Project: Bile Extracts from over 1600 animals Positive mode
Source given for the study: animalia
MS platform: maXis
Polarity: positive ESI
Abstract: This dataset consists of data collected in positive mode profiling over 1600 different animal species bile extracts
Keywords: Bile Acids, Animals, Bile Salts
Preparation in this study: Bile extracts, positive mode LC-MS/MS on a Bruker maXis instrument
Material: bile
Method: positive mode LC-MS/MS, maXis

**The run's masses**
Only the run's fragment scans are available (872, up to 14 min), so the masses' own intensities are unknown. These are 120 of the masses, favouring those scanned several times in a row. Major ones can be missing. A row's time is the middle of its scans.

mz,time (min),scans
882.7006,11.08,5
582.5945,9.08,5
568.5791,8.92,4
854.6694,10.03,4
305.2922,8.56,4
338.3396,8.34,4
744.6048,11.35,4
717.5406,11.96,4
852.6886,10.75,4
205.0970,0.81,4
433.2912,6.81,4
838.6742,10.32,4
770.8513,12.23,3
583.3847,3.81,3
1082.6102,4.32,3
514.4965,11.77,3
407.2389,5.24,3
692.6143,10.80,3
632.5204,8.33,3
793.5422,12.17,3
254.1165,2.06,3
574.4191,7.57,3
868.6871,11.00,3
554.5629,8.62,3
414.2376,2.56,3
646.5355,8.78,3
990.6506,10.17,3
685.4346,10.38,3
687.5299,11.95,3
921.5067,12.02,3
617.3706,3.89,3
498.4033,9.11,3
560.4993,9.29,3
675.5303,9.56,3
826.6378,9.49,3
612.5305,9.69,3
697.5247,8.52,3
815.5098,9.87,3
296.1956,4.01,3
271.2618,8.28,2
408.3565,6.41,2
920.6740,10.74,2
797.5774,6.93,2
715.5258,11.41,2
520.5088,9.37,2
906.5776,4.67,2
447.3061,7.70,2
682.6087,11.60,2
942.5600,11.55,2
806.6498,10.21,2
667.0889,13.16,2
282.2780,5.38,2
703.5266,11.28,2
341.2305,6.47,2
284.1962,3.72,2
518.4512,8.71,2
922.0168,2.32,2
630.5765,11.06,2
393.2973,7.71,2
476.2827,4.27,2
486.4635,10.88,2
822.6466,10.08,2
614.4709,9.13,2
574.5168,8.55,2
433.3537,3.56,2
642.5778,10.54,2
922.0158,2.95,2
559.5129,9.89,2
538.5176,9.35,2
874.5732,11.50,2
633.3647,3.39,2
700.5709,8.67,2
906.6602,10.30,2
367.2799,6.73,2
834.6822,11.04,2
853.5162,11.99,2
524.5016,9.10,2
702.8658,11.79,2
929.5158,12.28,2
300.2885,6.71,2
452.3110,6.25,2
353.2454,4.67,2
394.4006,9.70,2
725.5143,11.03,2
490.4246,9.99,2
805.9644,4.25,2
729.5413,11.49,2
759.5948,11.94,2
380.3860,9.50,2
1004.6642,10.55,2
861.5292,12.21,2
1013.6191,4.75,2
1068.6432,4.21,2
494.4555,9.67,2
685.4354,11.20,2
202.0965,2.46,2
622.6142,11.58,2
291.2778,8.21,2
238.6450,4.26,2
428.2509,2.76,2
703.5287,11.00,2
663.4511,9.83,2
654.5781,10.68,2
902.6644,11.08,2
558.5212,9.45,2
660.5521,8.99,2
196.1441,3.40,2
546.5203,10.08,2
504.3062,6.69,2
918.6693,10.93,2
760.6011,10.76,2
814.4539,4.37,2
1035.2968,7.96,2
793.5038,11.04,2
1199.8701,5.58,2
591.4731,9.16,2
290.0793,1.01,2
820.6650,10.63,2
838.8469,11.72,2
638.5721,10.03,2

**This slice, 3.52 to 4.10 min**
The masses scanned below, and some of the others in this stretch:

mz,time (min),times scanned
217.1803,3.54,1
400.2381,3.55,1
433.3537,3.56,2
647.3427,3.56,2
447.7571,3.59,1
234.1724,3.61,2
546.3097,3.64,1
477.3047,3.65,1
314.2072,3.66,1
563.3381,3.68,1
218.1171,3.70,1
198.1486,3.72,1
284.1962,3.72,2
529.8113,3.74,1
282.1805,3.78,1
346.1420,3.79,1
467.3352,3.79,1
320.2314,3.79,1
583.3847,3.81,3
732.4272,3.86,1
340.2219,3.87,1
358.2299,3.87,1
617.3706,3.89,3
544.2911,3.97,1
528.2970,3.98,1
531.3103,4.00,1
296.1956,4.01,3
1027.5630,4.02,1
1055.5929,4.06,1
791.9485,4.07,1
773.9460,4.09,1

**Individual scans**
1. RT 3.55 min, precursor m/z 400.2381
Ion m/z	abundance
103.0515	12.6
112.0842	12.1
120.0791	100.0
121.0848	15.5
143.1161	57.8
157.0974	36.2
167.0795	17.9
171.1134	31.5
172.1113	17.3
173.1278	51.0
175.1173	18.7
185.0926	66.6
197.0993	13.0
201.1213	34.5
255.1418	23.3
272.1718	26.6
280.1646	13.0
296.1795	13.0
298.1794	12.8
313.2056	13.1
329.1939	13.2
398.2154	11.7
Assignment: By mass alone: 172.1113 C12H14N+. No formula scored well. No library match.

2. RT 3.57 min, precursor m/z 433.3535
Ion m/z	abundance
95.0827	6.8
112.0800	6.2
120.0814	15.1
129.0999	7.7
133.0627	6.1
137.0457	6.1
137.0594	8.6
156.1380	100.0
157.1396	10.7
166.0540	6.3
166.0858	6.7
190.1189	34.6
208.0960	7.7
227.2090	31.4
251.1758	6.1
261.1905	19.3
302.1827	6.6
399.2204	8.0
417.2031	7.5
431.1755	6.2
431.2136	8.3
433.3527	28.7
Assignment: By mass alone: 120.0814 C8H10N+. Often a marker: 120.0814 (phenylalanine immonium); isomers are possible. No formula scored well. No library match.

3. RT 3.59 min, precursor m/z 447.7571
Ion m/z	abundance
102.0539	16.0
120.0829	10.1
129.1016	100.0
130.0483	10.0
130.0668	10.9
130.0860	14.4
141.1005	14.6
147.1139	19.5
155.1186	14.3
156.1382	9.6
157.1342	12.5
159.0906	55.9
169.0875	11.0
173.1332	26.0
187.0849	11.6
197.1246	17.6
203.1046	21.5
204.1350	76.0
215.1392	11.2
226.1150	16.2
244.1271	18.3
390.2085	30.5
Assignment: By mass alone: 159.0906 C10H11N2+, 102.0539 C4H8NO2+. Often a marker: 159.0906 (tryptophan immonium); isomers are possible. No formula scored well. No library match.

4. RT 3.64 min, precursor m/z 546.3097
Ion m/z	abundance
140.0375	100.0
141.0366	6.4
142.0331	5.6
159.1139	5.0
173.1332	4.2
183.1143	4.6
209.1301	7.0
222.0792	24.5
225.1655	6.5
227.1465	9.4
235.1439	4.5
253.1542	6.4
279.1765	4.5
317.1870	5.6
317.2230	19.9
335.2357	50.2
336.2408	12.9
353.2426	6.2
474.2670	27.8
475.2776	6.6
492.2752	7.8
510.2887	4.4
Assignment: Ion formula probably C27H48NO8S+. (p = 0.64) Class: Steroids and steroid derivatives.

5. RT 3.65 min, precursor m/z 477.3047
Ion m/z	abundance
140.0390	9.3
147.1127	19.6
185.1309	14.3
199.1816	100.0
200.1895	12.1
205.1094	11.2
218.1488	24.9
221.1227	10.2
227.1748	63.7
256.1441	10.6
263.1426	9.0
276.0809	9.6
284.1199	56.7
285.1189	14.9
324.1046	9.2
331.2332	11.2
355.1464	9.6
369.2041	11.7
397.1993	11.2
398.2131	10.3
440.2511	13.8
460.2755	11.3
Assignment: Ion formula probably C25H41N4O5+.

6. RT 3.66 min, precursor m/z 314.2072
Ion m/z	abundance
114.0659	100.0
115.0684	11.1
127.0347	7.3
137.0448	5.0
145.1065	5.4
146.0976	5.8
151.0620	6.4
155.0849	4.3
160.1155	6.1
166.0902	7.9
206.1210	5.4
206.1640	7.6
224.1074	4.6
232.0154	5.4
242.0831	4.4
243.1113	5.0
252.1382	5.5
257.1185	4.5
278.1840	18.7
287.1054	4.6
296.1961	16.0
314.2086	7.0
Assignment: Losses from the precursor: H2O to 296.1961. Formula candidates: C15H28N3O4+, score 0.19. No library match.

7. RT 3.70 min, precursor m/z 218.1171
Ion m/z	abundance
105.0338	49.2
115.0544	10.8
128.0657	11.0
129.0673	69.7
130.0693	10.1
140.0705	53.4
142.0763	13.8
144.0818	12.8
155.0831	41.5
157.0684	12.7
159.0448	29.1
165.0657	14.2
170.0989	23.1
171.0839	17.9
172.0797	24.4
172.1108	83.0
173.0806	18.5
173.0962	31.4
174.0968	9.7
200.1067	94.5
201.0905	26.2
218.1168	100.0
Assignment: Losses from the precursor: H2O to 200.1067, CH3NO to 173.0962, CH2O2 to 172.1108, C6H6 to 140.0705. Likely formula C13H15NO2 ([M+H]+, ion C13H16NO2+). (p = 0.75).
Possible structures for C13H15NO2 [M+H]+ (probability):
  O=C1C(O)C(c2ccccc2)C2CCCN12, p=0.15
  O=C1C=C2C=CC3CC2C2(CCCCN32)O1, p=0.04
  O=C1C=C2C3C=CCC2(O1)C1CCCCN31, p=0.03
  none of these, p=0.78

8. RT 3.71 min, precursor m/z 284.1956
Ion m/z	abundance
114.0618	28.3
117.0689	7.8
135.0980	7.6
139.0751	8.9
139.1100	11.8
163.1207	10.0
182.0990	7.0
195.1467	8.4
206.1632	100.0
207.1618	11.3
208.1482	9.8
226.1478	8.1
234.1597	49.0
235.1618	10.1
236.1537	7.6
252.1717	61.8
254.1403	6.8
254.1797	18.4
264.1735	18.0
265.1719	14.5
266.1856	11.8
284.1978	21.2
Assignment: Losses from the precursor: H2O to 266.1856. By mass alone: 117.0689 C9H9+. No formula scored well. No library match.

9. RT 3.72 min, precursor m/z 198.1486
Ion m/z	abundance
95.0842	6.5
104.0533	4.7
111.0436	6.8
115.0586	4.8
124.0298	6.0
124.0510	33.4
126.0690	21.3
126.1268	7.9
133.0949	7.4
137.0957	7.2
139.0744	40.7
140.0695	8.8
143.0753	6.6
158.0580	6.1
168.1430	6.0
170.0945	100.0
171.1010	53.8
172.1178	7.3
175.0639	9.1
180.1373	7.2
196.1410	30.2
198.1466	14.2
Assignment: Losses from the precursor: C3H9N to 139.0744. Ion formula probably C11H20NO2+. Some main peaks are unassigned, so the spectrum may be mixed.

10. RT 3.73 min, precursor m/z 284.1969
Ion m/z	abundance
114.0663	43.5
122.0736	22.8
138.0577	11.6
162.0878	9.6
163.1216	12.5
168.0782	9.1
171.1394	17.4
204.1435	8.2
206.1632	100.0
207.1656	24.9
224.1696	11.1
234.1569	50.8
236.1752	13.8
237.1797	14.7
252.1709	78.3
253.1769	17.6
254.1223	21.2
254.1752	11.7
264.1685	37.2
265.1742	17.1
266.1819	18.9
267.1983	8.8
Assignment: Losses from the precursor: CH4O to 252.1709. Likely formula C14H25N3O3 ([M+H]+, ion C14H26N3O3+).

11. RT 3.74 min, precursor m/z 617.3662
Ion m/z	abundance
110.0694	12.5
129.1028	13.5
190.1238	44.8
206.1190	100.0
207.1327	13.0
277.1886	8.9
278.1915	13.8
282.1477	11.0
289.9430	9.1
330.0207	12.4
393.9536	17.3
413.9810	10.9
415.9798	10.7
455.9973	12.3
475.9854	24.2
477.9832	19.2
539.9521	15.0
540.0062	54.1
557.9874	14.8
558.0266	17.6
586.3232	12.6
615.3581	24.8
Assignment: Losses from the precursor: CH5N to 586.3232. By mass alone: 129.1028 C6H13N2O+. No formula scored well. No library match.

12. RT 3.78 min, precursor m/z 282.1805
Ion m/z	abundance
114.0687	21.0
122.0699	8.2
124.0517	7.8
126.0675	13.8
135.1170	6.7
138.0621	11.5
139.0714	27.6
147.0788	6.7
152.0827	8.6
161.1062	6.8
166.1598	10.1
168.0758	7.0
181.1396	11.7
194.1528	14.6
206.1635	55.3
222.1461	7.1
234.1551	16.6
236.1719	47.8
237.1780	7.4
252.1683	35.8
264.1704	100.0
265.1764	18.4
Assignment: Losses from the precursor: H2O to 264.1704. Ion formula probably C14H24N3O3+. (p = 0.54)

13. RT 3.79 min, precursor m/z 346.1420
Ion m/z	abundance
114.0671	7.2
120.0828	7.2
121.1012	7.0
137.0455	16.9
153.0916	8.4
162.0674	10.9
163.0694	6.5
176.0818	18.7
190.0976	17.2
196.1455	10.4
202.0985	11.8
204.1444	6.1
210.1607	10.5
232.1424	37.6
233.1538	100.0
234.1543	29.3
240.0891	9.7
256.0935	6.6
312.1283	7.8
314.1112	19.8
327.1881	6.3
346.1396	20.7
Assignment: By mass alone: 153.0916 C9H13O2+, 121.1012 C9H13+. No formula scored well. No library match.

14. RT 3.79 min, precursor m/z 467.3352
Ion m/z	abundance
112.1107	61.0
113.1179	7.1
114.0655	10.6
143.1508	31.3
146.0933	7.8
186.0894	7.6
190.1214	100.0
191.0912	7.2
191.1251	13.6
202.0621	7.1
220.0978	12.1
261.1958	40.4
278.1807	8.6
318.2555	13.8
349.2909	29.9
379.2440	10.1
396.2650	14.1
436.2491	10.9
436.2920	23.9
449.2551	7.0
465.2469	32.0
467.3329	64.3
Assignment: Losses from the precursor: CH5N to 436.2920. By mass alone: 112.1107 C7H14N+. No formula scored well. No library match.

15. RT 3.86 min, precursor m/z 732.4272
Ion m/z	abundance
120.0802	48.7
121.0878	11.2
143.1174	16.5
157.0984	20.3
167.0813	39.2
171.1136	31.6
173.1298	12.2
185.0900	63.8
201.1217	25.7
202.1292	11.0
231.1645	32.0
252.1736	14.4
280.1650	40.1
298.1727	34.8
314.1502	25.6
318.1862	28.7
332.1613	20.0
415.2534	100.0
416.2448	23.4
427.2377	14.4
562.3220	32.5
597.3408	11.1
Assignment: Likely formula C36H57N7O9 ([M+H]+, ion C36H58N7O9+). (p = 0.87)

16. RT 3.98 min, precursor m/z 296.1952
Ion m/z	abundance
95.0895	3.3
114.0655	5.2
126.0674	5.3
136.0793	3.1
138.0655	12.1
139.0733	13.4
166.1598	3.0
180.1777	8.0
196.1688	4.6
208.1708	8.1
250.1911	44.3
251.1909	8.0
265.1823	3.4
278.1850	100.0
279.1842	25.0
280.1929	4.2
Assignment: Losses from the precursor: H2O to 278.1850, CH2O2 to 250.1911. Likely formula C15H25N3O3 ([M+H]+, ion C15H26N3O3+). (p = 0.81)

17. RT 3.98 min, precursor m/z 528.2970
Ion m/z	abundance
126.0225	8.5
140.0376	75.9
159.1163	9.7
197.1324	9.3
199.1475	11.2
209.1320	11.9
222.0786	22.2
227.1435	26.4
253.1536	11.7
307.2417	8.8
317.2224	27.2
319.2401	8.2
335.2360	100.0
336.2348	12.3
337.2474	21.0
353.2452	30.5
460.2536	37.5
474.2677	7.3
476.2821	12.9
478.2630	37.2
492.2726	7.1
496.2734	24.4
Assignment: Losses from the precursor: CH4O to 496.2734. Likely formula C27H45NO7S ([M+H]+, ion C27H46NO7S+). (p = 0.89). Class: Steroids and steroid derivatives.
Possible structures for C27H45NO7S [M+H]+ (probability):
  CC(CCC(=O)NCCCS(=O)(=O)O)C1CCC2C3C(=O)CC4CC(O)CCC4(C)C3CC(O)C12C (in silico), p=0.13
  COC1CCC2(C)C(CC(=O)C3C2CC(O)C2(C)C(C(C)CCC(=O)NCCS(=O)(=O)O)CCC32)C1 (in silico), p=0.04
  none of these, p=0.83

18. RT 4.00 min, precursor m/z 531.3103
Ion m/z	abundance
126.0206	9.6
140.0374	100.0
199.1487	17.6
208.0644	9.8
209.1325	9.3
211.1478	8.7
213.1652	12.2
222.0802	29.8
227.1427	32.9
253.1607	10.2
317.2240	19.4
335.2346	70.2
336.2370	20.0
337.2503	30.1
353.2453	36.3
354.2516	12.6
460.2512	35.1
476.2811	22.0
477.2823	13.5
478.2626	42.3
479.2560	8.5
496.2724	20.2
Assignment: Losses from the precursor: H2O + NH3 to 496.2724. Ion formula probably C26H47N2O7S+. (p = 0.58). Class: Steroids and steroid derivatives.
Possible structures for C26H43NO7S [M+NH4]+ (probability):
  7-oxo-taurodeoxycholate, CC(CCC(=O)NCCS(=O)(=O)O)C1CCC2C3C(=O)CC4CC(O)CCC4(C)C3CC(O)C12C, p=0.07
  CC(CCC(=O)NCCS(=O)(=O)O)C1CCC2C3C(O)CC4CC(=O)CCC4(C)C3CC(O)C12C, p=0.03
  none of these, p=0.90

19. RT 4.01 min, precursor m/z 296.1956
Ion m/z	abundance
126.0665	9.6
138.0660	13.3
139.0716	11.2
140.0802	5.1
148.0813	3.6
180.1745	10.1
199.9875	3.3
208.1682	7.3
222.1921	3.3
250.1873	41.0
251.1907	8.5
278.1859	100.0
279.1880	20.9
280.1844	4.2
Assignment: Losses from the precursor: H2O to 278.1859. Likely formula C15H25N3O3 ([M+H]+, ion C15H26N3O3+). (p = 0.79)

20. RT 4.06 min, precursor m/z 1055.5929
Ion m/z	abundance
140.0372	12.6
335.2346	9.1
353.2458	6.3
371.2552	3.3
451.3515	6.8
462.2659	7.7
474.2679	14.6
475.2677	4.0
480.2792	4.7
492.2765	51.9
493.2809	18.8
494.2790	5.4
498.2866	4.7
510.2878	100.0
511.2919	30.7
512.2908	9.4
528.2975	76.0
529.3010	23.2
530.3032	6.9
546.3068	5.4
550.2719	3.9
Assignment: Appears at about the same time as scan 17, and the two masses fit one molecule, C27H45NO7S, as [M+H]+ there and [2M+H]+ here. So this ion is probably C54H91N2O14S2+.

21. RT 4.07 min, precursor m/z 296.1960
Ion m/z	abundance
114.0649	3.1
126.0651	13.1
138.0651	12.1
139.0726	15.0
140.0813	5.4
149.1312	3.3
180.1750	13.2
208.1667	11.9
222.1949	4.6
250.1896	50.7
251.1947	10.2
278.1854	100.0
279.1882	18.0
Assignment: Likely formula C15H25N3O3 ([M+H]+, ion C15H26N3O3+). (p = 0.82)

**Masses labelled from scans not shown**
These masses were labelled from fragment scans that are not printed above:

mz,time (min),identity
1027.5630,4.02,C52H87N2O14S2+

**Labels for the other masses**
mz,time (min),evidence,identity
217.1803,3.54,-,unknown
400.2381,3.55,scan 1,unknown
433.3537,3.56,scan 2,unknown
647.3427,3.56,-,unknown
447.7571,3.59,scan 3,unknown
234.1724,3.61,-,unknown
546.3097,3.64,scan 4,tentatively C27H48NO8S+
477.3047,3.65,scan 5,tentatively C25H41N4O5+
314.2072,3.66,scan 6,unknown
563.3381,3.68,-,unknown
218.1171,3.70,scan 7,probably C13H15NO2 [M+H]+
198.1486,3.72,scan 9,tentatively C11H20NO2+ (the spectrum may be mixed)
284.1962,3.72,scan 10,probably C14H25N3O3 [M+H]+
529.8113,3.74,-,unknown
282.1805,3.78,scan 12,tentatively C14H24N3O3+
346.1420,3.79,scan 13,unknown
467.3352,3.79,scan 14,unknown
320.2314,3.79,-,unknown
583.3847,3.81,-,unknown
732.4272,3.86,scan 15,probably C36H57N7O9 [M+H]+
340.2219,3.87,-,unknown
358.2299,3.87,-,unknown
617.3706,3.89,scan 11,unknown
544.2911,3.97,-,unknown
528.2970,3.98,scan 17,probably C27H45NO7S [M+H]+
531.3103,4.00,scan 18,tentatively C26H47N2O7S+
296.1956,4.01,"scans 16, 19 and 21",probably C15H25N3O3 [M+H]+
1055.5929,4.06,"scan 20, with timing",probably [2M+H]+ of the molecule that gives 528.2970 (C27H45NO7S)
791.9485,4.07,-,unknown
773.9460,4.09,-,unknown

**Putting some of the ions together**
- At 3.98 min, 2 masses probably come from one molecule, C27H45NO7S: 528.2970 [M+H]+ and 1055.5929 [2M+H]+.